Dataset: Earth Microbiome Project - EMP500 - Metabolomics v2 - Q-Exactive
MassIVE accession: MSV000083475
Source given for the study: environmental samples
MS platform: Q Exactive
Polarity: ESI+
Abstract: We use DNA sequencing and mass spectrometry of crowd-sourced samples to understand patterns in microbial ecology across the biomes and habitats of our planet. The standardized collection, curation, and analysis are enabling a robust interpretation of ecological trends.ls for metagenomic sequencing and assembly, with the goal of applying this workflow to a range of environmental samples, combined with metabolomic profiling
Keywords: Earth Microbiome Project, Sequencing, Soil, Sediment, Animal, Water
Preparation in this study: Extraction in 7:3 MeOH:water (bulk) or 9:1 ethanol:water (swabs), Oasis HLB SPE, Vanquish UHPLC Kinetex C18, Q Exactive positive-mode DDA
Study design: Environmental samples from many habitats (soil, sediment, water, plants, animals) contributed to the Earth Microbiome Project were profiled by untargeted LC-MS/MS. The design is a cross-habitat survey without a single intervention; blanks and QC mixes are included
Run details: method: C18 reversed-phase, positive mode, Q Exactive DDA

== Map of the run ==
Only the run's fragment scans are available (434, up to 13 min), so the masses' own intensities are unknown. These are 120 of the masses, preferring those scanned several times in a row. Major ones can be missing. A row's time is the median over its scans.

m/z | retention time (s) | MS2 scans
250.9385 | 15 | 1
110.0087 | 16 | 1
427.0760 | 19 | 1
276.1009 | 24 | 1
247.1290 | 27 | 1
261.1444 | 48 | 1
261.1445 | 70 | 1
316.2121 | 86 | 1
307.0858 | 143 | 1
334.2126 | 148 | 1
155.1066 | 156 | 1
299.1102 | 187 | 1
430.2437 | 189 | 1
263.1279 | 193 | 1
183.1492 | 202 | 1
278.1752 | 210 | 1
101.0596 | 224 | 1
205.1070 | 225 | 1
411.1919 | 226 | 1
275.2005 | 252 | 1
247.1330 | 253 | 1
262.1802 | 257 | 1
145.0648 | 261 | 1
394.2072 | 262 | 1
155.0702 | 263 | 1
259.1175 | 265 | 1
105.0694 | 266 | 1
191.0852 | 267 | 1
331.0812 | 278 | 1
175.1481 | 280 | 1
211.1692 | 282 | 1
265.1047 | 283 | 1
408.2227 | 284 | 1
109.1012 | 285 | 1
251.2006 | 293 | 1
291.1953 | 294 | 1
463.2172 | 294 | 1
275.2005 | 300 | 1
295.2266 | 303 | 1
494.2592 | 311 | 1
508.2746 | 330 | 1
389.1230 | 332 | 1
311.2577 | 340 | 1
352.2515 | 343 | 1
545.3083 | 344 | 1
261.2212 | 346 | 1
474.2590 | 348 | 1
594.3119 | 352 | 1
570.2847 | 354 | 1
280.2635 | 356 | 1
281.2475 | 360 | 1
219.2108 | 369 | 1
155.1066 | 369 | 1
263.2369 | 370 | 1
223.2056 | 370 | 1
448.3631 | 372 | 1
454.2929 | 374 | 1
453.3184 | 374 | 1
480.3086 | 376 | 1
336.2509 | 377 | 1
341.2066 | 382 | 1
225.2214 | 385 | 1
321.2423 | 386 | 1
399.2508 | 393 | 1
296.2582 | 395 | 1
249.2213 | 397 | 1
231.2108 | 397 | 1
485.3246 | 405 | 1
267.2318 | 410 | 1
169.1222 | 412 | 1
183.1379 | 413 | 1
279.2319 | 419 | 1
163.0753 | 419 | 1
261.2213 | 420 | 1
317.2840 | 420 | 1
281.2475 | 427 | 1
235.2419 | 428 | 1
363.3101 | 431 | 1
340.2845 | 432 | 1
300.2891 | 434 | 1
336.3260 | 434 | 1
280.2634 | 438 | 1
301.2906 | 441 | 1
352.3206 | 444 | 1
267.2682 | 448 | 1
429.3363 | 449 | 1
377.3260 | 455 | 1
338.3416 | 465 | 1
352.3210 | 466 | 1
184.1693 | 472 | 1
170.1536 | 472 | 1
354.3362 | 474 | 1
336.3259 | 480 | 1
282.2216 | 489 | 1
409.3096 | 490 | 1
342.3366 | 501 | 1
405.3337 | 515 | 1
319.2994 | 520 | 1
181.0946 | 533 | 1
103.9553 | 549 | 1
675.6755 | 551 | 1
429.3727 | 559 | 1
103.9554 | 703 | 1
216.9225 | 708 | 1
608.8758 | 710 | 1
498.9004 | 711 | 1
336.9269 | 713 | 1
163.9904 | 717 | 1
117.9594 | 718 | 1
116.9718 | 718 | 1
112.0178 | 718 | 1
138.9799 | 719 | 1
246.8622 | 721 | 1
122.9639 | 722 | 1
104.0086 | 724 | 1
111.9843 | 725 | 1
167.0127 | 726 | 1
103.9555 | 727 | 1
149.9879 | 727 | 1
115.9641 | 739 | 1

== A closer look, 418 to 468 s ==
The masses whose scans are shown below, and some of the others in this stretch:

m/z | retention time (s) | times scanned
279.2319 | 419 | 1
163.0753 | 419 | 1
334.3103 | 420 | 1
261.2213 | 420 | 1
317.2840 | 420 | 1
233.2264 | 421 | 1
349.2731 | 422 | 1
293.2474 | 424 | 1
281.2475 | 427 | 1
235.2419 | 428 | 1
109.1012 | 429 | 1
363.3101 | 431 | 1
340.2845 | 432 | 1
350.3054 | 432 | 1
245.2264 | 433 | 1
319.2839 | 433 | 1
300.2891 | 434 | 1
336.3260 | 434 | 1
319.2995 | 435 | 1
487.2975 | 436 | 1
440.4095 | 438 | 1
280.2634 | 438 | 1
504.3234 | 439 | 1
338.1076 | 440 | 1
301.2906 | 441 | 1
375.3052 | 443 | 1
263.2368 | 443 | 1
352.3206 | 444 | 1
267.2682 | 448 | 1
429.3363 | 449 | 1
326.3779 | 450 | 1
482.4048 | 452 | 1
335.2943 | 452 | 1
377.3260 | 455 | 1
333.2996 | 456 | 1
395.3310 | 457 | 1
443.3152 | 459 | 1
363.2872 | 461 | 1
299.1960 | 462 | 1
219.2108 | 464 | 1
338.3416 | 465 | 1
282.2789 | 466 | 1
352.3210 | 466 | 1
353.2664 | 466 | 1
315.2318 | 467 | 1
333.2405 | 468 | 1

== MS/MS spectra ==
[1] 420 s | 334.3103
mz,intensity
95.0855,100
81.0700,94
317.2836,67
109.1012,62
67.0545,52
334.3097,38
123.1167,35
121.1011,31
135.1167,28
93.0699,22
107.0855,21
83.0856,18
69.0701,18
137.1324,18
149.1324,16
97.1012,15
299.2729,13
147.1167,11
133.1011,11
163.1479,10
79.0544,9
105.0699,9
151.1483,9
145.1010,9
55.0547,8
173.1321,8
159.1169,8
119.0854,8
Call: Ion formula C22H40NO+; adduct and structure open. Class: Fatty Acyls.
Annotated peaks: 334.3097 precursor | 317.2836 C22H37O+ | 299.2729 C22H35+ | 173.1321 C13H17+ | 163.1479 C12H19+ | 159.1169 C12H15+ | 151.1483 C11H19+ | 149.1324 C11H17+ | 147.1167 C11H15+ | 145.1010 C11H13+ | 137.1324 C10H17+ | 135.1167 C10H15+ | 133.1011 C10H13+ | 123.1167 C9H15+ | 121.1011 C9H13+ | 119.0854 C9H11+ | 109.1012 C8H13+ | 107.0855 C8H11+ | 105.0699 C8H9+ | 97.1012 C7H13+ | 95.0855 C7H11+ | 93.0699 C7H9+ | 83.0856 C6H11+ | 81.0700 C6H9+ | 79.0544 C6H7+ | 69.0701 C5H9+ | 67.0545 C5H7+ | 55.0547 C4H7+

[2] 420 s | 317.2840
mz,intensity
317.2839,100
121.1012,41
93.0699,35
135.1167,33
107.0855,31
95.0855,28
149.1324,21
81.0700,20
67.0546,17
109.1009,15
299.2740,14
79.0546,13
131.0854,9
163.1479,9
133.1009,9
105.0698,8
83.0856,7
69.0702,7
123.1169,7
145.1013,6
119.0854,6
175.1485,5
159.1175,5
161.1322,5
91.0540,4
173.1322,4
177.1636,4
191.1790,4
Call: Ion formula C22H37O+; adduct and structure open.
Annotated peaks: 317.2839 precursor | 299.2740 C22H35+ | 191.1790 C14H23+ | 177.1636 C13H21+ | 175.1485 C13H19+ | 173.1322 C13H17+ | 163.1479 C12H19+ | 161.1322 C12H17+ | 159.1175 C12H15+ | 149.1324 C11H17+ | 145.1013 C11H13+ | 135.1167 C10H15+ | 133.1009 C10H13+ | 131.0854 C10H11+ | 123.1169 C9H15+ | 121.1012 C9H13+ | 119.0854 C9H11+ | 109.1009 C8H13+ | 107.0855 C8H11+ | 105.0698 C8H9+ | 95.0855 C7H11+ | 93.0699 C7H9+ | 91.0540 C7H7+ | 83.0856 C6H11+ | 81.0700 C6H9+ | 79.0546 C6H7+ | 69.0702 C5H9+ | 67.0546 C5H7+

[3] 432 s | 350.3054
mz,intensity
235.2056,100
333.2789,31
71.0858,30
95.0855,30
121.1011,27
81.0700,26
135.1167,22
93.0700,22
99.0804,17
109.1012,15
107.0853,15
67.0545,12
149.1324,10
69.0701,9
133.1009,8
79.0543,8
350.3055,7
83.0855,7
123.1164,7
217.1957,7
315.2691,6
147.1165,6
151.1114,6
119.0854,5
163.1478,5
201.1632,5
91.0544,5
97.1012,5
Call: Ion formula C22H40NO2+; adduct and structure open.
Annotated peaks: 350.3055 precursor | 333.2789 C22H37O2+ | 315.2691 C22H35O+ | 235.2056 C16H27O+ | 217.1957 C16H25+ | 163.1478 C12H19+ | 151.1114 C10H15O+ | 149.1324 C11H17+ | 147.1165 C11H15+ | 135.1167 C10H15+ | 133.1009 C10H13+ | 123.1164 C9H15+ | 121.1011 C9H13+ | 119.0854 C9H11+ | 109.1012 C8H13+ | 107.0853 C8H11+ | 99.0804 C6H11O+ | 97.1012 C7H13+ | 95.0855 C7H11+ | 93.0700 C7H9+ | 91.0544 C7H7+ | 83.0855 C6H11+ | 81.0700 C6H9+ | 79.0543 C6H7+ | 71.0858 C5H11+ | 69.0701 C5H9+ | 67.0545 C5H7+

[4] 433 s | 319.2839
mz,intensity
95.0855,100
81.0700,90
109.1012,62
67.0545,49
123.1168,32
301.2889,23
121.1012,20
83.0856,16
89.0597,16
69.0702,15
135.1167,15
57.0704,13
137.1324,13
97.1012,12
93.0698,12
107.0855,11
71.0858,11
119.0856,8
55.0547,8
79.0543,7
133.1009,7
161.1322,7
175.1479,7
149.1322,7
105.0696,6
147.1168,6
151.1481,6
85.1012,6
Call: C18H39O4+; most likely C18H38O4 as [M+H]+. No structure assigned.
Annotated peaks: 175.1479 C13H19+ | 161.1322 C12H17+ | 151.1481 C11H19+ | 149.1322 C11H17+ | 147.1168 C11H15+ | 137.1324 C10H17+ | 135.1167 C10H15+ | 133.1009 C10H13+ | 123.1168 C9H15+ | 121.1012 C9H13+ | 119.0856 C9H11+ | 109.1012 C8H13+ | 107.0855 C8H11+ | 105.0696 C8H9+ | 97.1012 C7H13+ | 95.0855 C7H11+ | 93.0698 C7H9+ | 85.1012 C6H13+ | 83.0856 C6H11+ | 81.0700 C6H9+ | 79.0543 C6H7+ | 71.0858 C5H11+ | 69.0702 C5H9+ | 67.0545 C5H7+ | 57.0704 C4H9+ | 55.0547 C4H7+

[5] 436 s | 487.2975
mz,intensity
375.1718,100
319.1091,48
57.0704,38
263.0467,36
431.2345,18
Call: [M+H]+ of C29H43O4P; best candidate, uncertain: CC(C)(C)c1cc2c(c(C(C)(C)C)c1)OP(=O)(O)Oc1c(cc(C(C)(C)C)cc1C(C)(C)C)C2. Class: Organic phosphoric acids and derivatives.
Ranked candidates for C29H43O4P [M+H]+: 0.53 CC(C)(C)c1cc2c(c(C(C)(C)C)c1)OP(=O)(O)Oc1c(cc(C(C)(C)C)cc1C(C)(C)C)C2 | 0.04 CC(C)(C)c1ccc2c(C(C)(C)C)c1Cc1c(C(C)(C)C)ccc(c1C(C)(C)C)OP(=O)(O)O2 | 0.04 COP1(=O)Oc2c(cc(C(C)(C)C)cc2C(C)(C)C)-c2cc(C(C)(C)C)cc(C(C)(C)C)c2O1 | 0.04 CC(C)(C)c1cc2c(c(C(C)(C)C)c1)Cc1c(cc(C(C)(C)C)cc1C(C)(C)C)OP(=O)(O)O2 | 0.35 none of these
Annotated peaks: 431.2345 C25H36O4P+ | 375.1718 C21H28O4P+ | 319.1091 C17H20O4P+ | 263.0467 C13H12O4P+ | 57.0704 C4H9+

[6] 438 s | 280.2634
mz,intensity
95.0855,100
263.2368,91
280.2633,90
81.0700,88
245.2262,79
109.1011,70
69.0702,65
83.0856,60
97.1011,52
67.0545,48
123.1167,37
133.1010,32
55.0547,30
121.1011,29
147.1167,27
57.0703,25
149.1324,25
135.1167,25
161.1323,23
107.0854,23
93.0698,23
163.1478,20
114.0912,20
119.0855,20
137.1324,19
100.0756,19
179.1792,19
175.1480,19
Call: A weak lead: FA 18:2 amide, C18H33NO, [M+H]+.
Annotated peaks: 280.2633 precursor | 263.2368 C18H31O+ | 245.2262 C18H29+ | 179.1792 C13H23+ | 163.1478 C12H19+ | 149.1324 C11H17+ | 147.1167 C11H15+ | 137.1324 C10H17+ | 135.1167 C10H15+ | 133.1010 C10H13+ | 123.1167 C9H15+ | 121.1011 C9H13+ | 119.0855 C9H11+ | 114.0912 C6H12NO+ | 109.1011 C8H13+ | 107.0854 C8H11+ | 100.0756 C5H10NO+ | 97.1011 C7H13+ | 95.0855 C7H11+ | 93.0698 C7H9+ | 83.0856 C6H11+ | 81.0700 C6H9+ | 69.0702 C5H9+ | 67.0545 C5H7+ | 57.0703 C4H9+ | 55.0547 C4H7+

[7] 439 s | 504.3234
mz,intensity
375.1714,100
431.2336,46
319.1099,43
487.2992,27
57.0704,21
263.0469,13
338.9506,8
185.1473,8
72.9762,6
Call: Elutes with scan 5, and together they fit one molecule, C29H43O4P, as [M+H]+ there and [M+NH4]+ here. [M+NH4]+ of C29H43O4P; best candidate, uncertain: CC(C)(C)c1cc2c(c(C(C)(C)C)c1)OP(=O)(O)Oc1c(cc(C(C)(C)C)cc1C(C)(C)C)C2.
Ranked candidates for C29H43O4P [M+NH4]+: 0.62 CC(C)(C)c1cc2c(c(C(C)(C)C)c1)OP(=O)(O)Oc1c(cc(C(C)(C)C)cc1C(C)(C)C)C2 | 0.38 none of these
Annotated peaks: 431.2336 C25H36O4P+ | 375.1714 C21H28O4P+ | 319.1099 C17H20O4P+ | 263.0469 C13H12O4P+ | 57.0704 C4H9+

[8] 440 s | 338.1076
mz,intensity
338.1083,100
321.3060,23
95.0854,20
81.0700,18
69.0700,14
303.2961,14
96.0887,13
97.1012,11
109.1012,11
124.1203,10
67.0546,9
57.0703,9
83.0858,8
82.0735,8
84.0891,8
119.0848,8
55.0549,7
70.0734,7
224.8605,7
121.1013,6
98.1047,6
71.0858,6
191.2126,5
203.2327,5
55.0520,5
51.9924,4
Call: Ion formula probably C18H18NaO5+. The selected precursor is its M+1 isotope peak.

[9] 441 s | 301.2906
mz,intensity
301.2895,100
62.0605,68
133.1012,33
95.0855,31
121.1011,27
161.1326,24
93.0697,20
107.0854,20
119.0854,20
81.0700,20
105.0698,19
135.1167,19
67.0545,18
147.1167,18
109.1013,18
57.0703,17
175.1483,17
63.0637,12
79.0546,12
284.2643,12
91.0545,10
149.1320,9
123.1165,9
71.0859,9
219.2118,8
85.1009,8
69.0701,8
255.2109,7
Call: Precursor loses NH3 to 284.2643. Fragments with one fitting formula: 161.1326 C12H17+, 147.1167 C11H15+, 135.1167 C10H15+, 133.1012 C10H13+, 123.1165 C9H15+, 121.1011 C9H13+, 119.0854 C9H11+, 109.1013 C8H13+, 107.0854 C8H11+, 105.0698 C8H9+, 95.0855 C7H11+, 93.0697 C7H9+, 91.0545 C7H7+, 85.1009 C6H13+, 81.0700 C6H9+, 79.0546 C6H7+, 71.0859 C5H11+, 69.0701 C5H9+, 67.0545 C5H7+, 62.0605 C2H8NO+, 57.0703 C4H9+. No confident formula. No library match.

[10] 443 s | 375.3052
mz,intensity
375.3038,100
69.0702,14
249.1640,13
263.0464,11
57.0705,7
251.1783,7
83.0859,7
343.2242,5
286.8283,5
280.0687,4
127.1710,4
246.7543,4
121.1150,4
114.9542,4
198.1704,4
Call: Ion formula C28H39+; adduct and structure open. A better scan would help confirm this.

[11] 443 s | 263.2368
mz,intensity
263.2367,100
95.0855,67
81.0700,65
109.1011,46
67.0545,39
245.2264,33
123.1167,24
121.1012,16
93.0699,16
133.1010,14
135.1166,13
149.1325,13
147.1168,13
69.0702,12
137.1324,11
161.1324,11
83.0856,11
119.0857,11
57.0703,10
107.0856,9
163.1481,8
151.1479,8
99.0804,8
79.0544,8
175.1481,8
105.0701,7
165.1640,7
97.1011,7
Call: Elutes with scan 6, and the two masses fit one molecule, C18H33NO, as [M+H]+ there and [M+H-NH3]+ here. That would make the ion C18H31O+.
Annotated peaks: 263.2367 precursor | 245.2264 C18H29+ | 175.1481 C13H19+ | 165.1640 C12H21+ | 163.1481 C12H19+ | 161.1324 C12H17+ | 151.1479 C11H19+ | 149.1325 C11H17+ | 147.1168 C11H15+ | 137.1324 C10H17+ | 135.1166 C10H15+ | 133.1010 C10H13+ | 123.1167 C9H15+ | 121.1012 C9H13+ | 119.0857 C9H11+ | 109.1011 C8H13+ | 107.0856 C8H11+ | 105.0701 C8H9+ | 99.0804 C6H11O+ | 97.1011 C7H13+ | 95.0855 C7H11+ | 93.0699 C7H9+ | 83.0856 C6H11+ | 81.0700 C6H9+ | 79.0544 C6H7+ | 69.0702 C5H9+ | 67.0545 C5H7+ | 57.0703 C4H9+

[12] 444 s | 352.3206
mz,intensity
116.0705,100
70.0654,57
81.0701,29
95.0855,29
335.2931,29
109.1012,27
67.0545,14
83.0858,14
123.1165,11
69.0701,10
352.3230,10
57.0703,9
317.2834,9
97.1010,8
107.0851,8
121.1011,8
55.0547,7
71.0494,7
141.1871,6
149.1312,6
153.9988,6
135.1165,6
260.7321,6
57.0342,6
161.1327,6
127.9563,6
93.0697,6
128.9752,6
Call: C22H42NO2+; most likely C22H41NO2 as [M+H]+. No structure assigned.
Annotated peaks: 352.3230 precursor | 317.2834 C22H37O+ | 161.1327 C12H17+ | 135.1165 C10H15+ | 123.1165 C9H15+ | 121.1011 C9H13+ | 116.0705 C5H10NO2+ | 109.1012 C8H13+ | 107.0851 C8H11+ | 97.1010 C7H13+ | 95.0855 C7H11+ | 93.0697 C7H9+ | 83.0858 C6H11+ | 81.0701 C6H9+ | 71.0494 C4H7O+ | 70.0654 C4H8N+ | 69.0701 C5H9+ | 67.0545 C5H7+ | 57.0703 C4H9+ | 57.0342 C3H5O+ | 55.0547 C4H7+

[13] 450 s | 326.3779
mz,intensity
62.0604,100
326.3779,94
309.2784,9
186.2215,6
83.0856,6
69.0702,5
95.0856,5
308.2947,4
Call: Ion formula probably C22H48N+. This spectrum alone may not be enough to confirm it.

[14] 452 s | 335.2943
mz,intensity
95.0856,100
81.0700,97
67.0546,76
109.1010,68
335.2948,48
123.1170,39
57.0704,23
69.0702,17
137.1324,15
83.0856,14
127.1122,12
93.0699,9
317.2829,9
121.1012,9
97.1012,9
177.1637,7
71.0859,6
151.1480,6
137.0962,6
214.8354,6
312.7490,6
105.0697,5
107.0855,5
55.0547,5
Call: Level 3: related to FA 20:3, with +C2H4 (+28.0313 Da). Likely C22H38O2, observed as [M+H]+. Probably C2H4 more (chain two carbons longer, or two methyls); the site is not known. Treat the relationship as a lead only.
Annotated peaks: 335.2948 precursor | 177.1637 C13H21+ | 151.1480 C11H19+ | 137.1324 C10H17+ | 137.0962 C9H13O+ | 123.1170 C9H15+ | 121.1012 C9H13+ | 109.1010 C8H13+ | 107.0855 C8H11+ | 97.1012 C7H13+ | 95.0856 C7H11+ | 93.0699 C7H9+ | 83.0856 C6H11+ | 81.0700 C6H9+ | 69.0702 C5H9+ | 67.0546 C5H7+ | 57.0704 C4H9+ | 55.0547 C4H7+

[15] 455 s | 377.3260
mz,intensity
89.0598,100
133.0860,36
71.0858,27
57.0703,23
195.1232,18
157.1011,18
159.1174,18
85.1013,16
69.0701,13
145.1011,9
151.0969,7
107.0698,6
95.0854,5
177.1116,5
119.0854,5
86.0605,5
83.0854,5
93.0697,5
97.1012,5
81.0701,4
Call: Tentative formulas, best first: C21H45O5+ 0.82. Top candidate: [M+H]+ of C21H44O5. Under C21H45O5+: fragment formulas: 195.1232 C8H19O5+, 159.1174 C12H15+, 151.0969 C6H15O4+, 145.1011 C11H13+, 119.0854 C9H11+, 107.0698 C4H11O3+, 97.1012 C7H13+, 95.0854 C7H11+, 93.0697 C7H9+, 85.1013 C6H13+, 83.0854 C6H11+, 81.0701 C6H9+, 71.0858 C5H11+, 69.0701 C5H9+, 57.0703 C4H9+. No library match.

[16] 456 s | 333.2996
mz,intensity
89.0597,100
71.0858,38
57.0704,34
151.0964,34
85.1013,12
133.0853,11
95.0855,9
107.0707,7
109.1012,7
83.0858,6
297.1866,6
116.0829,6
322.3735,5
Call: [M+H]+ of C19H40O4; a weak lead is 2-[2-(2-tridecoxyethoxy)ethoxy]ethanol, CCCCCCCCCCCCCOCCOCCOCCO or something close to it. Class: Organooxygen compounds.
Annotated peaks: 151.0964 C6H15O4+ | 109.1012 C8H13+ | 107.0707 C4H11O3+ | 95.0855 C7H11+ | 85.1013 C6H13+ | 83.0858 C6H11+ | 71.0858 C5H11+ | 57.0704 C4H9+

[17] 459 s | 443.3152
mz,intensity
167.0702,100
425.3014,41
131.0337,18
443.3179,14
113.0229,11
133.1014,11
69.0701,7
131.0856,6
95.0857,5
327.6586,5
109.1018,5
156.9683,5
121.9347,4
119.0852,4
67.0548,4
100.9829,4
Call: [M+H]+ of C28H42O4; best candidate, uncertain: C=C1CCC2C(C)(CCC=C(C)C)C(O)CCC2(C)C1Cc1c(OC)oc(C)c(C)c1=O. Class: Prenol lipids.
Ranked candidates for C28H42O4 [M+H]+: 0.65 C=C1CCC2C(C)(CCC=C(C)C)C(O)CCC2(C)C1Cc1c(OC)oc(C)c(C)c1=O | 0.35 none of these
Annotated peaks: 443.3179 precursor | 167.0702 C9H11O3+ | 133.1014 C10H13+ | 131.0856 C10H11+ | 131.0337 C5H7O4+ | 119.0852 C9H11+ | 113.0229 C5H5O3+ | 109.1018 C8H13+ | 95.0857 C7H11+ | 69.0701 C5H9+ | 67.0548 C5H7+

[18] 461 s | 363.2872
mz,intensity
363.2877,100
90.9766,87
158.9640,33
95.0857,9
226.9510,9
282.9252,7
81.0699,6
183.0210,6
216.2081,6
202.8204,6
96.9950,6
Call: Fragments with one fitting formula: 95.0857 C7H11+, 81.0699 C6H9+. No confident formula. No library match.

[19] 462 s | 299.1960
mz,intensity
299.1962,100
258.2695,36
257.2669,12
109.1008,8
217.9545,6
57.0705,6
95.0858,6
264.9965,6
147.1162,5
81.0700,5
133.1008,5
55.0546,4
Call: Fragments with one fitting formula: 133.1008 C10H13+, 109.1008 C8H13+, 95.0858 C7H11+, 81.0700 C6H9+, 55.0546 C4H7+. No confident formula. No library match.

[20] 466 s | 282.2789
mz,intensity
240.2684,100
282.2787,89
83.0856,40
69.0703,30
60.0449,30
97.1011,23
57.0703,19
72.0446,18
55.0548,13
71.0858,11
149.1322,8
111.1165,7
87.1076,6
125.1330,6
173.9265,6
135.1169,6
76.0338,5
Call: Ion formula C18H36NO+; adduct and structure open.
Ranked candidates: 0.44 N-[(E)-hexadec-2-enyl]acetamide, CCCCCCCCCCCCCC=CCNC(C)=O as [M+H]+ | 0.08 N-[(2S,3R)-3-hydroxyhexadecan-2-yl]acetamide, CCCCCCCCCCCCCC(O)C(C)NC(C)=O as [M+H-H2O]+ | 0.48 none of these
Annotated peaks: 282.2787 precursor | 240.2684 C16H34N+ | 149.1322 C11H17+ | 135.1169 C10H15+ | 125.1330 C9H17+ | 111.1165 C8H15+ | 97.1011 C7H13+ | 83.0856 C6H11+ | 72.0446 C3H6NO+ | 71.0858 C5H11+ | 69.0703 C5H9+ | 60.0449 C2H6NO+ | 57.0703 C4H9+ | 55.0548 C4H7+

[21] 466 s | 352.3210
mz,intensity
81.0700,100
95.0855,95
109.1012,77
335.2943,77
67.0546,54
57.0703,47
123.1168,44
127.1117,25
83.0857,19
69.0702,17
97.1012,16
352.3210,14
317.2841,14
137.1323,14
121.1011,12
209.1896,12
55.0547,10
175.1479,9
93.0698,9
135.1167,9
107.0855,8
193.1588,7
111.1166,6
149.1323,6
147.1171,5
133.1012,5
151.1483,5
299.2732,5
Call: A weak lead: FA 22:3, C22H38O2, [M+NH4]+.
Annotated peaks: 352.3210 precursor | 335.2943 C22H39O2+ | 317.2841 C22H37O+ | 299.2732 C22H35+ | 209.1896 C14H25O+ | 193.1588 C13H21O+ | 175.1479 C13H19+ | 151.1483 C11H19+ | 149.1323 C11H17+ | 147.1171 C11H15+ | 137.1323 C10H17+ | 135.1167 C10H15+ | 133.1012 C10H13+ | 127.1117 C8H15O+ | 123.1168 C9H15+ | 121.1011 C9H13+ | 111.1166 C8H15+ | 109.1012 C8H13+ | 107.0855 C8H11+ | 97.1012 C7H13+ | 95.0855 C7H11+ | 93.0698 C7H9+ | 83.0857 C6H11+ | 81.0700 C6H9+ | 69.0702 C5H9+ | 67.0546 C5H7+ | 57.0703 C4H9+ | 55.0547 C4H7+

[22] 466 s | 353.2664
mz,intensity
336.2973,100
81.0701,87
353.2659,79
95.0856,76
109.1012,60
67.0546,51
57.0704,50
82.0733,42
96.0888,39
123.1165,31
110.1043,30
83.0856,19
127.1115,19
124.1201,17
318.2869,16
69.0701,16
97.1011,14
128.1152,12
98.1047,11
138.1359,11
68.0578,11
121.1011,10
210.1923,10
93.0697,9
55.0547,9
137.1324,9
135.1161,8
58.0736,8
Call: Ion formula probably C19H38NaO4+.
Annotated peaks: 353.2659 precursor | 137.1324 C10H17+ | 135.1161 C10H15+ | 127.1115 C8H15O+ | 123.1165 C9H15+ | 121.1011 C9H13+ | 109.1012 C8H13+ | 97.1011 C7H13+ | 95.0856 C7H11+ | 93.0697 C7H9+ | 83.0856 C6H11+ | 81.0701 C6H9+ | 69.0701 C5H9+ | 67.0546 C5H7+ | 57.0704 C4H9+ | 55.0547 C4H7+

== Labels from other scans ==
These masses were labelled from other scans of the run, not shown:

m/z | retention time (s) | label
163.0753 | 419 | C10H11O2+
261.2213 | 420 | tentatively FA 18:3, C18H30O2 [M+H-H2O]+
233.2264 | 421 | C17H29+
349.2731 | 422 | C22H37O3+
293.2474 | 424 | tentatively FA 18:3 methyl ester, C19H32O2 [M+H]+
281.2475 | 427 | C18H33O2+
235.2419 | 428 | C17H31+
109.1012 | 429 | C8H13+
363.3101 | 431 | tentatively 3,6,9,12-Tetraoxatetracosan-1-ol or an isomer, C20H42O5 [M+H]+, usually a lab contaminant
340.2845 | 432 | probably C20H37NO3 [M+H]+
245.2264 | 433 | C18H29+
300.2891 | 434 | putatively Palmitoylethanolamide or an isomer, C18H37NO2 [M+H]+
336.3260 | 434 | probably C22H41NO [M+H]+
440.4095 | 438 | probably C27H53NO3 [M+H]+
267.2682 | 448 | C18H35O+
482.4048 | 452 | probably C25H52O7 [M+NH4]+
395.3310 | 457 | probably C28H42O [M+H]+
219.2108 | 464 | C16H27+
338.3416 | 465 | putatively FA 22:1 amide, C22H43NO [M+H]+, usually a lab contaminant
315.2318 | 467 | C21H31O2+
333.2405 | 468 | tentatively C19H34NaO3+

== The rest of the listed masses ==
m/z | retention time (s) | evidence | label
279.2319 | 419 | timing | probably [M+H]+ of the molecule that gives 261.2213 (tentatively FA 18:3)
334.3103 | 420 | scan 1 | C22H40NO+
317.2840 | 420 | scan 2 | C22H37O+
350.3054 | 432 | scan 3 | C22H40NO2+
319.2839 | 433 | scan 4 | probably C18H38O4 [M+H]+
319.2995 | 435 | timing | probably [M+H-NH3]+ of the molecule that gives 336.3260 (C22H41NO)
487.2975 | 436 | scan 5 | tentatively CC(C)(C)c1cc2c(c(C(C)(C)C)c1)OP(=O)(O)Oc1c(cc(C(C)(C)C)cc1C(C)(C)C)C2, C29H43O4P [M+H]+, usually a lab contaminant
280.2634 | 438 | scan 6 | tentatively FA 18:2 amide, C18H33NO [M+H]+
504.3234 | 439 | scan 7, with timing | probably [M+NH4]+ of the molecule that gives 487.2975 (C29H43O4P), usually a lab contaminant
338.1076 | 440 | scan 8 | perhaps an isotope peak of C18H18NaO5+
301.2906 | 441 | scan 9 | unknown
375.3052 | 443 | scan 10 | probably C28H39+
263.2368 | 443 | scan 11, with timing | probably [M+H-NH3]+ of the molecule that gives 280.2634 (tentatively FA 18:2 amide)
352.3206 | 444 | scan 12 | probably C22H41NO2 [M+H]+
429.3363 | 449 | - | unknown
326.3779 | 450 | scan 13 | tentatively C22H48N+
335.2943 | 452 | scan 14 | probably C22H38O2 [M+H]+
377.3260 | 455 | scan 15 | unknown
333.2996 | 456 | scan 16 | tentatively 2-[2-(2-tridecoxyethoxy)ethoxy]ethanol or an isomer, C19H40O4 [M+H]+, usually a lab contaminant
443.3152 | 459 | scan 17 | tentatively C=C1CCC2C(C)(CCC=C(C)C)C(O)CCC2(C)C1Cc1c(OC)oc(C)c(C)c1=O, C28H42O4 [M+H]+
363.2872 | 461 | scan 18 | unknown
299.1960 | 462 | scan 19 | unknown
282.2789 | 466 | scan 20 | C18H36NO+
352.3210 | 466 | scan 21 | tentatively FA 22:3, C22H38O2 [M+NH4]+
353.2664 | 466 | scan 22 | tentatively C19H38NaO4+

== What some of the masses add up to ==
- At 420 s, 2 masses probably come from one molecule, tentatively FA 18:3 (C18H30O2): 261.2213 [M+H-H2O]+ and 279.2319 [M+H]+.
- At 434 s, 2 masses probably come from one molecule, C22H41NO: 336.3260 [M+H]+ and 319.2995 [M+H-NH3]+.
- At 436 s, 2 masses probably come from one molecule, tentatively CC(C)(C)c1cc2c(c(C(C)(C)C)c1)OP(=O)(O)Oc1c(cc(C(C)(C)C)cc1C(C)(C)C)C2 (C29H43O4P), usually a lab contaminant: 487.2975 [M+H]+ and 504.3234 [M+NH4]+.
- At 438 s, 2 masses probably come from one molecule, tentatively FA 18:2 amide (C18H33NO): 280.2634 [M+H]+ and 263.2368 [M+H-NH3]+.